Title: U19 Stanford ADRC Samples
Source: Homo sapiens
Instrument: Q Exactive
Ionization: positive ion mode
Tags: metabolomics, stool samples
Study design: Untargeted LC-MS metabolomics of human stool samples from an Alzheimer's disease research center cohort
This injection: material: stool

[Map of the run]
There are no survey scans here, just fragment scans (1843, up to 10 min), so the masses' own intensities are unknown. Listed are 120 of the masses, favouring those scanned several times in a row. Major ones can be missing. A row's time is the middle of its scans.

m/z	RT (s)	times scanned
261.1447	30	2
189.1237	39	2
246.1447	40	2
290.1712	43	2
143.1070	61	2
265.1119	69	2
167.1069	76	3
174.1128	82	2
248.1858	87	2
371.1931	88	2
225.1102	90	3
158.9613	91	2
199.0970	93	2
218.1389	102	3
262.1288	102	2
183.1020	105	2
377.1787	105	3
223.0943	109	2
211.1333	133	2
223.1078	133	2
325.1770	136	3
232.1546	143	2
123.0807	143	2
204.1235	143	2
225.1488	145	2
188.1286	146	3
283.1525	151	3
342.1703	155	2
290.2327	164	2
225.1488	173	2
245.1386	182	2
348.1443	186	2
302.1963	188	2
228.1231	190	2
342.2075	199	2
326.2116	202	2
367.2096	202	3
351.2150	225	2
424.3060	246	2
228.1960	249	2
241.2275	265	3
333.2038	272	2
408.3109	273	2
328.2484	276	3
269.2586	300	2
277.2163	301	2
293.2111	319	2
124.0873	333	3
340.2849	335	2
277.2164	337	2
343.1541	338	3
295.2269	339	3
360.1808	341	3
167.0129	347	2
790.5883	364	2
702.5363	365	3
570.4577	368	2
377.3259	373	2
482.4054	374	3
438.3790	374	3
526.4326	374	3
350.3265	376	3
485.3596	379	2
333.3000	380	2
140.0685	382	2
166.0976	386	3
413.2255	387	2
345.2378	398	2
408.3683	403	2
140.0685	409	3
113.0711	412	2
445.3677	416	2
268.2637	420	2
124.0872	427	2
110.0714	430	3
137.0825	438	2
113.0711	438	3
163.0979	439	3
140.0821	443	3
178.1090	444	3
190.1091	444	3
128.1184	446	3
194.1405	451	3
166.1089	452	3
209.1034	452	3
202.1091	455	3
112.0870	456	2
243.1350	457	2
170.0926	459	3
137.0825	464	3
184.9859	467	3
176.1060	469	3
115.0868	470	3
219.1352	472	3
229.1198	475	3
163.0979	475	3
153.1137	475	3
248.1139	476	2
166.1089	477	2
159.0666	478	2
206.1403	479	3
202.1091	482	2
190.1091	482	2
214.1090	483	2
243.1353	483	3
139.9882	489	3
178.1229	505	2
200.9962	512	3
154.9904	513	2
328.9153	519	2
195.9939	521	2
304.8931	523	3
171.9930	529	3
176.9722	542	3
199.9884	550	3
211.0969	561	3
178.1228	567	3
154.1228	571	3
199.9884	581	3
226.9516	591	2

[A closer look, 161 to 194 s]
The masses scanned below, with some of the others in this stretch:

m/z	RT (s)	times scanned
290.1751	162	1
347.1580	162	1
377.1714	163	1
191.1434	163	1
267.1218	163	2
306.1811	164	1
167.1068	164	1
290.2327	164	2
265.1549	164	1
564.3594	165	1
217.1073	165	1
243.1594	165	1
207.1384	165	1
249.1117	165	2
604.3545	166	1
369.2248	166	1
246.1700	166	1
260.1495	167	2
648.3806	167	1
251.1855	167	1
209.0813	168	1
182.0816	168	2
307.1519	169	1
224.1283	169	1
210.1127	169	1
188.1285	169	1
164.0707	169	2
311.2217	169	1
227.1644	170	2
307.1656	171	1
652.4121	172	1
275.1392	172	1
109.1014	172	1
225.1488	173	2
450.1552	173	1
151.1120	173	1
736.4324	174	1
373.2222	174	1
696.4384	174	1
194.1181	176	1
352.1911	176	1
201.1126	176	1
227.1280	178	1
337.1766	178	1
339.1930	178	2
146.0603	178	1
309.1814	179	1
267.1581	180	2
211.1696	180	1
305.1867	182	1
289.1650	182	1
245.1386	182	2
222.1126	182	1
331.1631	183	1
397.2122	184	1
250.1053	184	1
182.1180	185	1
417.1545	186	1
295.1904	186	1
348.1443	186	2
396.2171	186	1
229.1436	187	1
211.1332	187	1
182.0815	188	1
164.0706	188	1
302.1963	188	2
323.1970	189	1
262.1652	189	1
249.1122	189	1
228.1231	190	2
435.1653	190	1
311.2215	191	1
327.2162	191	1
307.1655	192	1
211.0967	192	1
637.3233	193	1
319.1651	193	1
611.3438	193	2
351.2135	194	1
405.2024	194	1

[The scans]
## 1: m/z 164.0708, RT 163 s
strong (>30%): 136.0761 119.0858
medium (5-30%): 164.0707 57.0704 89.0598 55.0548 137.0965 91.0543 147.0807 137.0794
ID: Composition C9H10NO2+; not identified further. Estimated probability 1.00.
Candidates for C9H11NO3 [M+H-H2O]+, with the chance of each: Tyrosine, NC(Cc1ccc(O)cc1)C(=O)O (0.15); none of these (0.85)
Fragment ions: m/z 55.0548 C4H7+; m/z 91.0543 C7H7+; m/z 136.0761 C8H10NO+; m/z 164.0707 precursor

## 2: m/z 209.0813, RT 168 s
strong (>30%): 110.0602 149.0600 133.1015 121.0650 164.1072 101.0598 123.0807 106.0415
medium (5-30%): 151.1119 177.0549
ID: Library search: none. No confident formula. Losses from the precursor: CH4O to 177.0549, C2H4O2 to 149.0600, C3H2O3 to 123.0807. By mass alone: 133.1015 C10H13+, 123.0807 C8H11O+, 121.0650 C8H9O+, 101.0598 C5H9O2+.

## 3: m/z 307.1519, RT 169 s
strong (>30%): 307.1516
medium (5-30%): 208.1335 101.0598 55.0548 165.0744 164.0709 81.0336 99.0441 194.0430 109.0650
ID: C15H24NaO5+; most likely C15H24O5 as [M+Na]+. No structure assigned. Estimated probability 0.72.
Fragment ions: m/z 55.0548 C4H7+; m/z 81.0336 C5H5O+; m/z 99.0441 C5H7O2+; m/z 101.0598 C5H9O2+; m/z 109.0650 C7H9O+; m/z 307.1516 precursor

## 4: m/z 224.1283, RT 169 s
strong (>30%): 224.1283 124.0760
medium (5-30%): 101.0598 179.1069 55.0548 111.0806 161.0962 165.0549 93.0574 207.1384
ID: Composition C12H18NO3+; not identified further. Estimated probability 0.99.
Fragment ions: m/z 55.0548 C4H7+; m/z 93.0574 C6H7N+•; m/z 101.0598 C5H9O2+; m/z 111.0806 C7H11O+; m/z 124.0760 C7H10NO+; m/z 161.0962 C11H13O+; m/z 165.0549 C9H9O3+; m/z 179.1069 C11H15O2+; m/z 224.1283 precursor

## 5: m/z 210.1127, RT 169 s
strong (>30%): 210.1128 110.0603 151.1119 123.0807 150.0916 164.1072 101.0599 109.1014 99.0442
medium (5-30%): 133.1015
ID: Composition C11H16NO3+; not identified further. Estimated probability 0.99.
Fragment ions: m/z 99.0442 C5H7O2+; m/z 101.0599 C5H9O2+; m/z 109.1014 C8H13+; m/z 110.0603 C6H8NO+; m/z 123.0807 C8H11O+; m/z 133.1015 C10H13+; m/z 150.0916 C9H12NO+; m/z 151.1119 C10H15O+; m/z 164.1072 C10H14NO+; m/z 210.1128 precursor

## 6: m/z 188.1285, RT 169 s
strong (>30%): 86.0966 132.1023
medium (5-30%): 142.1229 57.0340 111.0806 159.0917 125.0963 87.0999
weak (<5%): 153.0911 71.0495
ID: C9H18NO3+; most likely C9H17NO3 as [M+H]+. No structure assigned. Estimated probability 0.95.
Candidates for C9H17NO3 [M+H]+, with the chance of each: 4-methyl-2-(propanoylamino)pentanoic acid, CCC(=O)NC(CC(C)C)C(=O)O (0.21); none of these (0.79)
Fragment ions: m/z 57.0340 C3H5O+; m/z 86.0966 C5H12N+; m/z 111.0806 C7H11O+; m/z 125.0963 C8H13O+; m/z 132.1023 C6H14NO2+; m/z 142.1229 C8H16NO+; m/z 153.0911 C9H13O2+

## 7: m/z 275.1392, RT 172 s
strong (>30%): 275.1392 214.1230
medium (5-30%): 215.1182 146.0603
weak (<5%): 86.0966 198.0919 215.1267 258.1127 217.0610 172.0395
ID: C15H19N2O3+; most likely C15H18N2O3 as [M+H]+. No structure assigned. Estimated probability 0.84.
Fragment ions: m/z 86.0966 C5H12N+; m/z 146.0603 C9H8NO+; m/z 172.0395 C10H6NO2+; m/z 198.0919 C13H12NO+; m/z 214.1230 C14H16NO+; m/z 215.1182 C13H15N2O+; m/z 217.0610 C11H9N2O3+; m/z 258.1127 C15H16NO3+; m/z 275.1392 precursor

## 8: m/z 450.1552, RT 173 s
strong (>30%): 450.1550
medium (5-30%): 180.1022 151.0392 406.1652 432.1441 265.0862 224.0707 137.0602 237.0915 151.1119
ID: C25H24NO7+; most likely C25H23NO7 as [M+H]+. No structure assigned. Estimated probability 0.90.
Fragment ions: m/z 137.0602 C8H9O2+; m/z 151.0392 C8H7O3+; m/z 151.1119 C10H15O+; m/z 180.1022 C10H14NO2+; m/z 224.0707 C14H10NO2+; m/z 237.0915 C16H13O2+; m/z 265.0862 C17H13O3+; m/z 406.1652 C24H24NO5+; m/z 432.1441 C25H22NO6+; m/z 450.1550 precursor

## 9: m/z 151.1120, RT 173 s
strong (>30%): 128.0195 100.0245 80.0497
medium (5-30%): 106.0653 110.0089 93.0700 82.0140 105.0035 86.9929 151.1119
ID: Composition C10H15O+; not identified further. Much of the strong signal is not assigned to this ion.

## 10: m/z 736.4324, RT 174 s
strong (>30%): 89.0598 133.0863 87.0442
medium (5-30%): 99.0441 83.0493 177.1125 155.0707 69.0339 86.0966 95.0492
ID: C32H66NO17+; most likely C32H62O17 as [M+NH4]+. No structure assigned. Estimated probability 0.84.
Candidates for C32H62O17 [M+NH4]+, with the chance of each: OCCOCCOCCOCCOCCOCCOCCOC1COC2C(OCCOCCOCCOCCOCCOCCO)COC12 (in silico) (0.12); none of these (0.88)
Fragment ions: m/z 69.0339 C4H5O+; m/z 83.0493 C5H7O+; m/z 87.0442 C4H7O2+; m/z 89.0598 C4H9O2+; m/z 95.0492 C6H7O+; m/z 99.0441 C5H7O2+; m/z 133.0863 C6H13O3+; m/z 155.0707 C8H11O3+; m/z 177.1125 C8H17O4+

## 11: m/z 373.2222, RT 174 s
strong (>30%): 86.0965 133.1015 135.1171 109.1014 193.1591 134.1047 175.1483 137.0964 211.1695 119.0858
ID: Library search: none. No confident formula. Losses from the precursor: C6H10O5 to 211.1695, C6H12O6 to 193.1591. By mass alone: 137.0964 C9H13O+, 135.1171 C10H15+, 133.1015 C10H13+, 119.0858 C9H11+, 109.1014 C8H13+, 86.0965 C5H12N+.

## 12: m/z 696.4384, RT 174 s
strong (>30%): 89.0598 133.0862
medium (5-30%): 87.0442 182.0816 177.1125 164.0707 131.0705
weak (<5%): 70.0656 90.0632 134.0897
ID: [M+NH4]+ of C30H62O16, probably HO-PEG15-OH, OCCOCCOCCOCCOCCOCCOCCOCCOCCOCCOCCOCCOCCOCCOCCO. Estimated probability 0.87. Likely class: Organooxygen compounds.
Candidates for C30H62O16 [M+NH4]+, with the chance of each: HO-PEG15-OH, OCCOCCOCCOCCOCCOCCOCCOCCOCCOCCOCCOCCOCCOCCOCCO (0.87); none of these (0.13)
Fragment ions: m/z 87.0442 C4H7O2+; m/z 89.0598 C4H9O2+ from *CCOCCO; m/z 131.0705 C6H11O3+; m/z 133.0862 C6H13O3+ from *CCOCCOCCO; m/z 164.0707 C9H10NO2+; m/z 177.1125 C8H17O4+ from *CCOCCOCCOCCO; m/z 182.0816 C9H12NO3+

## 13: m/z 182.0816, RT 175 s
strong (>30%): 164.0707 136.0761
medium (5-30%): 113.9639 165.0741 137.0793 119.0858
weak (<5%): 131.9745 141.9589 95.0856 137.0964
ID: C9H12NO3+; most likely C9H11NO3 as [M+H]+. No structure assigned. Estimated probability 0.90.
Fragment ions: m/z 95.0856 C7H11+; m/z 136.0761 C8H10NO+; m/z 164.0707 C9H10NO2+

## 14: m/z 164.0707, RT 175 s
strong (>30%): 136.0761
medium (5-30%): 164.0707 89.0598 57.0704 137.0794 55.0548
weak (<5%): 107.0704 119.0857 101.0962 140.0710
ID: Elutes with scan 13, and the two masses fit one molecule, C9H11NO3, as [M+H]+ there and [M+H-H2O]+ here. The ion is then C9H10NO2+.
Fragment ions: m/z 55.0548 C4H7+; m/z 136.0761 C8H10NO+; m/z 164.0707 precursor

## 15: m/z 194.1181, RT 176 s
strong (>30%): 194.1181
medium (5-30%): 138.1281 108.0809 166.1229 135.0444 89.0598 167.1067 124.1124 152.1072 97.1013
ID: Tentative composition C11H16NO2+. A better scan would help confirm this. Estimated probability 0.87.
Fragment ions: m/z 97.1013 C7H13+; m/z 108.0809 C7H10N+; m/z 124.1124 C8H14N+; m/z 135.0444 C8H7O2+; m/z 138.1281 C9H16N+; m/z 152.1072 C9H14NO+; m/z 166.1229 C10H16NO+; m/z 167.1067 C10H15O2+; m/z 194.1181 precursor

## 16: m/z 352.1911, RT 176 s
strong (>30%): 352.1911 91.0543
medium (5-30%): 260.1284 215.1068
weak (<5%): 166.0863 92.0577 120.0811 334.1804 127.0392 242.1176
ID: Composition C22H26NO3+; not identified further. Estimated probability 1.00.
Fragment ions: m/z 91.0543 C7H7+; m/z 120.0811 C8H10N+; m/z 127.0392 C6H7O3+; m/z 166.0863 C9H12NO2+; m/z 215.1068 C14H15O2+; m/z 260.1284 C15H18NO3+; m/z 334.1804 C22H24NO2+; m/z 352.1911 precursor

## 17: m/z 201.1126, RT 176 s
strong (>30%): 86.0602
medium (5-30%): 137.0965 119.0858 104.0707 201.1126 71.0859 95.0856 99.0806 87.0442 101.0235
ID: C10H17O4+; most likely C10H16O4 as [M+H]+. No structure assigned. Much of the strong signal is not assigned to this ion.

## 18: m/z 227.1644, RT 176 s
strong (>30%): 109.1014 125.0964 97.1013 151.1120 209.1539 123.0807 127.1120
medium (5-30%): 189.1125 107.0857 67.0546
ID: Composition C13H23O3+; not identified further. Estimated probability 1.00.
Fragment ions: m/z 67.0546 C5H7+; m/z 97.1013 C7H13+; m/z 107.0857 C8H11+; m/z 109.1014 C8H13+; m/z 123.0807 C8H11O+; m/z 125.0964 C8H13O+; m/z 127.1120 C8H15O+; m/z 151.1120 C10H15O+; m/z 209.1539 C13H21O2+

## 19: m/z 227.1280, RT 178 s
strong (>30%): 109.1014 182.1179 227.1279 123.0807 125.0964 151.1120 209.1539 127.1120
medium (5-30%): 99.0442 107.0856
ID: Composition C12H19O4+; not identified further. Estimated probability 1.00.
Fragment ions: m/z 99.0442 C5H7O2+; m/z 107.0856 C8H11+; m/z 109.1014 C8H13+; m/z 123.0807 C8H11O+; m/z 125.0964 C8H13O+; m/z 127.1120 C8H15O+; m/z 151.1120 C10H15O+; m/z 227.1279 precursor

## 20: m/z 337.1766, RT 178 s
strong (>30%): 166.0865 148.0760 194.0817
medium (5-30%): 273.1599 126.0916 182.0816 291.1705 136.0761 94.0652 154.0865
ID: C17H25N2O5+; most likely C17H24N2O5 as [M+H]+. No structure assigned. Estimated probability 0.84.
Fragment ions: m/z 94.0652 C6H8N+; m/z 126.0916 C7H12NO+; m/z 136.0761 C8H10NO+; m/z 148.0760 C9H10NO+; m/z 154.0865 C8H12NO2+; m/z 166.0865 C9H12NO2+; m/z 182.0816 C9H12NO3+; m/z 194.0817 C10H12NO3+; m/z 273.1599 C16H21N2O2+; m/z 291.1705 C16H23N2O3+

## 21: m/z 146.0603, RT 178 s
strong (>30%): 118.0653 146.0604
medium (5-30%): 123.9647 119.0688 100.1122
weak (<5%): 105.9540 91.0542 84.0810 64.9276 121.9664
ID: Composition C9H8NO+; not identified further. Estimated probability 1.00.
Fragment ions: m/z 118.0653 C8H8N+; m/z 146.0604 precursor

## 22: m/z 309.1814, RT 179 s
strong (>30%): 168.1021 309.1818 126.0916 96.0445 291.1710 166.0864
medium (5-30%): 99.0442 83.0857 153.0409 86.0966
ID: C16H25N2O4+; most likely C16H24N2O4 as [M+H]+. No structure assigned. A better scan would help confirm this. Estimated probability 0.73.
Fragment ions: m/z 83.0857 C6H11+; m/z 86.0966 C5H12N+; m/z 96.0445 C5H6NO+; m/z 99.0442 C5H7O2+; m/z 126.0916 C7H12NO+; m/z 166.0864 C9H12NO2+; m/z 168.1021 C9H14NO2+; m/z 291.1710 C16H23N2O3+; m/z 309.1818 precursor

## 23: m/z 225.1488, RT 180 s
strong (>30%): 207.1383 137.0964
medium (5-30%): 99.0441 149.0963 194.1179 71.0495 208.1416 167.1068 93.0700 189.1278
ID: Composition C13H21O3+; not identified further. Estimated probability 1.00.
Fragment ions: m/z 71.0495 C4H7O+; m/z 93.0700 C7H9+; m/z 99.0441 C5H7O2+; m/z 137.0964 C9H13O+; m/z 149.0963 C10H13O+; m/z 167.1068 C10H15O2+; m/z 189.1278 C13H17O+; m/z 207.1383 C13H19O2+

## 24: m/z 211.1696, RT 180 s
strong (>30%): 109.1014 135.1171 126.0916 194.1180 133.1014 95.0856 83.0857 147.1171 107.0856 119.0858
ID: C13H23O2+; most likely C13H22O2 as [M+H]+. No structure assigned. Estimated probability 0.79.
Fragment ions: m/z 83.0857 C6H11+; m/z 95.0856 C7H11+; m/z 107.0856 C8H11+; m/z 109.1014 C8H13+; m/z 133.1014 C10H13+; m/z 135.1171 C10H15+; m/z 147.1171 C11H15+

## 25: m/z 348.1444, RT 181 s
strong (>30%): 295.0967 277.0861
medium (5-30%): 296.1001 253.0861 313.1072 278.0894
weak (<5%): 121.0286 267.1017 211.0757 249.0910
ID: Composition C18H22NO6+; not identified further. Estimated probability 0.99.
Fragment ions: m/z 121.0286 C7H5O2+; m/z 253.0861 C16H13O3+; m/z 267.1017 C17H15O3+; m/z 277.0861 C18H13O3+; m/z 295.0967 C18H15O4+; m/z 313.1072 C18H17O5+

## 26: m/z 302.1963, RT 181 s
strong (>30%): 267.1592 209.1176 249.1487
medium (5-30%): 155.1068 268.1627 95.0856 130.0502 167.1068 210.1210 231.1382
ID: C15H28NO5+; most likely C15H24O5 as [M+NH4]+. No structure assigned. Estimated probability 0.98.
Fragment ions: m/z 95.0856 C7H11+; m/z 155.1068 C9H15O2+; m/z 167.1068 C10H15O2+; m/z 209.1176 C12H17O3+; m/z 231.1382 C15H19O2+; m/z 249.1487 C15H21O3+; m/z 267.1592 C15H23O4+

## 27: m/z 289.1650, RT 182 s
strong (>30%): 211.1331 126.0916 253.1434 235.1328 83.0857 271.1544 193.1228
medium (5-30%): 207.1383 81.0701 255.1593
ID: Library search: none. No confident formula. Losses from the precursor: H2O to 271.1544, 2 H2O to 253.1434, 3 H2O to 235.1328. By mass alone: 126.0916 C7H12NO+, 83.0857 C6H11+, 81.0701 C6H9+.

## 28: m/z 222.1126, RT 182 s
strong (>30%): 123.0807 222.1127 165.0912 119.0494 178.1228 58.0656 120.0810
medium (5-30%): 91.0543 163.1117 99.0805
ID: Composition C12H16NO3+; not identified further. Estimated probability 1.00.
Fragment ions: m/z 58.0656 C3H8N+; m/z 91.0543 C7H7+; m/z 99.0805 C6H11O+; m/z 119.0494 C8H7O+; m/z 120.0810 C8H10N+; m/z 123.0807 C8H11O+; m/z 163.1117 C11H15O+; m/z 165.0912 C10H13O2+; m/z 178.1228 C11H16NO+; m/z 222.1127 precursor

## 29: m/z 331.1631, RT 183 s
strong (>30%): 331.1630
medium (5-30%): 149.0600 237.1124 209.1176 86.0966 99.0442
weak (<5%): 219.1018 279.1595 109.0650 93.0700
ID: Appears at about the same time as scan 22, and together they fit one molecule, C16H24N2O4, as [M+H]+ there and [M+Na]+ here. That would make the ion C16H24N2NaO4+.
Fragment ions: m/z 86.0966 C5H12N+; m/z 93.0700 C7H9+; m/z 99.0442 C5H7O2+; m/z 109.0650 C7H9O+; m/z 149.0600 C9H9O2+; m/z 209.1176 C12H17O3+; m/z 219.1018 C13H15O3+; m/z 237.1124 C13H17O4+; m/z 279.1595 C16H23O4+; m/z 331.1630 precursor

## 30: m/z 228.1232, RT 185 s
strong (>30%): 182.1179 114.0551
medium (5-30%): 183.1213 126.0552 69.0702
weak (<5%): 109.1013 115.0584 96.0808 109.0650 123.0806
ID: C11H18NO4+; most likely C11H17NO4 as [M+H]+. No structure assigned. Estimated probability 0.97.
Candidates for C11H17NO4 [M+H]+, with the chance of each: 2-(2,6-dioxopiperidin-1-yl)-4-methylpentanoic acid, CC(C)CC(C(=O)O)N1C(=O)CCCC1=O (0.14); 2-(2,6-dioxopiperidin-1-yl)-3-methylpentanoic acid, CCC(C)C(C(=O)O)N1C(=O)CCCC1=O (0.14); 2-(2,6-dioxopiperidin-1-yl)hexanoic acid, CCCCC(C(=O)O)N1C(=O)CCCC1=O (0.08); none of these (0.64)
Fragment ions: m/z 69.0702 C5H9+; m/z 114.0551 C5H8NO2+; m/z 126.0552 C6H8NO2+; m/z 182.1179 C10H16NO2+

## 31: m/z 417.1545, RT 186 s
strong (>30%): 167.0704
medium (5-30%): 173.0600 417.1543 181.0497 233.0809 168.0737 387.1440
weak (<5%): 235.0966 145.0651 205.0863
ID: Composition C22H25O8+; not identified further. Estimated probability 0.99. Likely class: Furanoid lignans.
Candidates for C22H26O9 [M+H-H2O]+, with the chance of each: Ciwujiatone, COc1cc(C(=O)C2COC(c3cc(OC)c(O)c(OC)c3)C2CO)cc(OC)c1O (0.34); none of these (0.66)
Fragment ions: m/z 145.0651 C10H9O+; m/z 167.0704 C9H11O3+; m/z 173.0600 C11H9O2+; m/z 181.0497 C9H9O4+; m/z 205.0863 C12H13O3+; m/z 233.0809 C13H13O4+; m/z 235.0966 C13H15O4+; m/z 387.1440 C21H23O7+; m/z 417.1543 precursor

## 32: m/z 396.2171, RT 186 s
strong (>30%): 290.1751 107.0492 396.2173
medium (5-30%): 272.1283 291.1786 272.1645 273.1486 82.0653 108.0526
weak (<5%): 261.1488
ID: C24H30NO4+; most likely C24H29NO4 as [M+H]+. No structure assigned. Estimated probability 0.98.
Fragment ions: m/z 82.0653 C5H8N+; m/z 107.0492 C7H7O+; m/z 272.1283 C16H18NO3+; m/z 272.1645 C17H22NO2+; m/z 273.1486 C17H21O3+; m/z 290.1751 C17H24NO3+; m/z 396.2173 precursor

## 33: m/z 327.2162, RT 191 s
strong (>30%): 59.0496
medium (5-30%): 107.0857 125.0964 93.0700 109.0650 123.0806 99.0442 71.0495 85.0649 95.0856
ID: C18H31O5+; most likely C18H30O5 as [M+H]+. No structure assigned. Estimated probability 0.84.
Fragment ions: m/z 59.0496 C3H7O+; m/z 71.0495 C4H7O+; m/z 85.0649 C5H9O+; m/z 93.0700 C7H9+; m/z 95.0856 C7H11+; m/z 99.0442 C5H7O2+; m/z 107.0857 C8H11+; m/z 109.0650 C7H9O+; m/z 123.0806 C8H11O+; m/z 125.0964 C8H13O+

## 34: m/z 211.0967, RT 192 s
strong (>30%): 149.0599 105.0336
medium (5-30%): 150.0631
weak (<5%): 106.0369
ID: Appears at about the same time as scan 30, and together they fit one molecule, C11H17NO4, as [M+H]+ there and [M+H-NH3]+ here. From this scan alone: Tentatively 2-(2-Hydroxyethoxy)ethyl benzoate, O=C(OCCOCCO)c1ccccc1 or a related isomer (C11H14O4, [M+H]+). Estimated probability 0.52.
Candidates for C11H14O4 [M+H]+, with the chance of each: 2-(2-Hydroxyethoxy)ethyl benzoate, O=C(OCCOCCO)c1ccccc1 (0.44); none of these (0.56)
Fragment ions: m/z 105.0336 C7H5O+; m/z 149.0599 C9H9O2+

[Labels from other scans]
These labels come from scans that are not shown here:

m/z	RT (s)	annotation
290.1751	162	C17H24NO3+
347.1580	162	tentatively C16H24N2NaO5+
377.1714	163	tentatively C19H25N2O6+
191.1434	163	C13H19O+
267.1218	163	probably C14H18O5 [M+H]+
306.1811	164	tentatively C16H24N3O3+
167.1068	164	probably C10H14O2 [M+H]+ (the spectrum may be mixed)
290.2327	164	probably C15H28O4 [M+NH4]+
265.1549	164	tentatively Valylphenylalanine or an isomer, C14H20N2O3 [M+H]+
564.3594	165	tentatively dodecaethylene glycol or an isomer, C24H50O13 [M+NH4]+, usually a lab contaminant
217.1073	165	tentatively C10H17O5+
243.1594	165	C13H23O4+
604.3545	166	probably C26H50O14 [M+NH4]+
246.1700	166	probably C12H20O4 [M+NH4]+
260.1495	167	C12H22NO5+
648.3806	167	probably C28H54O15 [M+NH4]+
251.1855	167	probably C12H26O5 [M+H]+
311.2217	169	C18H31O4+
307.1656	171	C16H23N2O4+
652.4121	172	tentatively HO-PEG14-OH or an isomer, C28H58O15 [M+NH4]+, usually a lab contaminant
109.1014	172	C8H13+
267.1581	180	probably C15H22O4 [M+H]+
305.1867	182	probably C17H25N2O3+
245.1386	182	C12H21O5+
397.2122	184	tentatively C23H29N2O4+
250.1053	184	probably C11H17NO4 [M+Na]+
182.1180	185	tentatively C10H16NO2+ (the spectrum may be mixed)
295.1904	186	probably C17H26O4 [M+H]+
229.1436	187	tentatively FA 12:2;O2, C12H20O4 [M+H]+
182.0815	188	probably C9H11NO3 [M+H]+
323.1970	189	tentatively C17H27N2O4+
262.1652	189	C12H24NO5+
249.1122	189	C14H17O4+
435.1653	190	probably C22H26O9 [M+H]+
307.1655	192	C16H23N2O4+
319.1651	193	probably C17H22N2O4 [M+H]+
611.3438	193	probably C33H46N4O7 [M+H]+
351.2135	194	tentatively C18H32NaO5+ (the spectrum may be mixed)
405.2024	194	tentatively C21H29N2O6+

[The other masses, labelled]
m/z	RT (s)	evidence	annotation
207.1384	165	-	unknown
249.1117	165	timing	probably [M+H-H2O]+ of the molecule that gives 267.1218 (C14H18O5)
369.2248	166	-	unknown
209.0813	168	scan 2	unknown
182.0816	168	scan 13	probably C9H11NO3 [M+H]+
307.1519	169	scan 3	probably C15H24O5 [M+Na]+
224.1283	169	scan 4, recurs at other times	C12H18NO3+ (perhaps background, or a peak's tail)
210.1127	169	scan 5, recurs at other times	C11H16NO3+ (perhaps background, or a peak's tail)
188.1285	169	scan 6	probably C9H17NO3 [M+H]+
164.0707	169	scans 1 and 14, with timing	probably [M+H-H2O]+ of the molecule that gives 182.0816 (C9H11NO3)
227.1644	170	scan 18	C13H23O3+
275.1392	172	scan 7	probably C15H18N2O3 [M+H]+
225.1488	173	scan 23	C13H21O3+
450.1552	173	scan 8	probably C25H23NO7 [M+H]+
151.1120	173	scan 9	probably C10H15O+ (the spectrum may be mixed)
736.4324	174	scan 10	probably C32H62O17 [M+NH4]+
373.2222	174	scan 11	unknown
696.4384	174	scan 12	likely HO-PEG15-OH, C30H62O16 [M+NH4]+, usually a lab contaminant
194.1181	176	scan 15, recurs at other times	tentatively C11H16NO2+ (perhaps background, or a peak's tail)
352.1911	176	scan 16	C22H26NO3+
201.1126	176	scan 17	probably C10H16O4 [M+H]+ (the spectrum may be mixed)
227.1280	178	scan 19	C12H19O4+
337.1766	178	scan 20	probably C17H24N2O5 [M+H]+
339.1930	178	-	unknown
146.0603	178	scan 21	C9H8NO+
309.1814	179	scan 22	probably C16H24N2O4 [M+H]+
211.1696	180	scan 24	probably C13H22O2 [M+H]+
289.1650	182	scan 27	unknown
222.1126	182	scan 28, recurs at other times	C12H16NO3+ (perhaps background, or a peak's tail)
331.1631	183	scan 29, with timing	probably [M+Na]+ of the molecule that gives 309.1814 (C16H24N2O4)
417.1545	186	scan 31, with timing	probably [M+H-H2O]+ of the molecule that gives 435.1653 (C22H26O9)
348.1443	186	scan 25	C18H22NO6+
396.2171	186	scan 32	probably C24H29NO4 [M+H]+
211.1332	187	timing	probably [M+H-H2O]+ of the molecule that gives 229.1436 (tentatively FA 12:2;O2)
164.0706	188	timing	probably [M+H-H2O]+ of the molecule that gives 182.0815 (C9H11NO3)
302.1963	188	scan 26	probably C15H24O5 [M+NH4]+
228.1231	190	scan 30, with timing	probably [M+NH4]+ of the molecule that gives 211.0967 (tentatively 2-(2-Hydroxyethoxy)ethyl benzoate or an isomer), usually a lab contaminant
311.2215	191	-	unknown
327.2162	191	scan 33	probably C18H30O5 [M+H]+
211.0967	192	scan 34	tentatively 2-(2-Hydroxyethoxy)ethyl benzoate or an isomer, C11H14O4 [M+H]+, usually a lab contaminant
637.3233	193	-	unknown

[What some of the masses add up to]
- At 163 s, 2 masses probably come from one molecule, C14H18O5: 267.1218 [M+H]+ and 249.1117 [M+H-H2O]+.
- At 168 s, 2 masses probably come from one molecule, C9H11NO3: 182.0816 [M+H]+ and 164.0707 [M+H-H2O]+.
- At 179 s, 2 masses probably come from one molecule, C16H24N2O4: 309.1814 [M+H]+ and 331.1631 [M+Na]+.
- At 187 s, 2 masses probably come from one molecule, tentatively FA 12:2;O2 (C12H20O4): 229.1436 [M+H]+ and 211.1332 [M+H-H2O]+.
- At 188 s, 2 masses probably come from one molecule, C9H11NO3: 182.0815 [M+H]+ and 164.0706 [M+H-H2O]+.
- At 190 s, 2 masses probably come from one molecule, C22H26O9: 435.1653 [M+H]+ and 417.1545 [M+H-H2O]+.
- At 192 s, 2 masses probably come from one molecule, tentatively 2-(2-Hydroxyethoxy)ethyl benzoate or an isomer (C11H14O4), usually a lab contaminant: 211.0967 [M+H]+ and 228.1231 [M+NH4]+.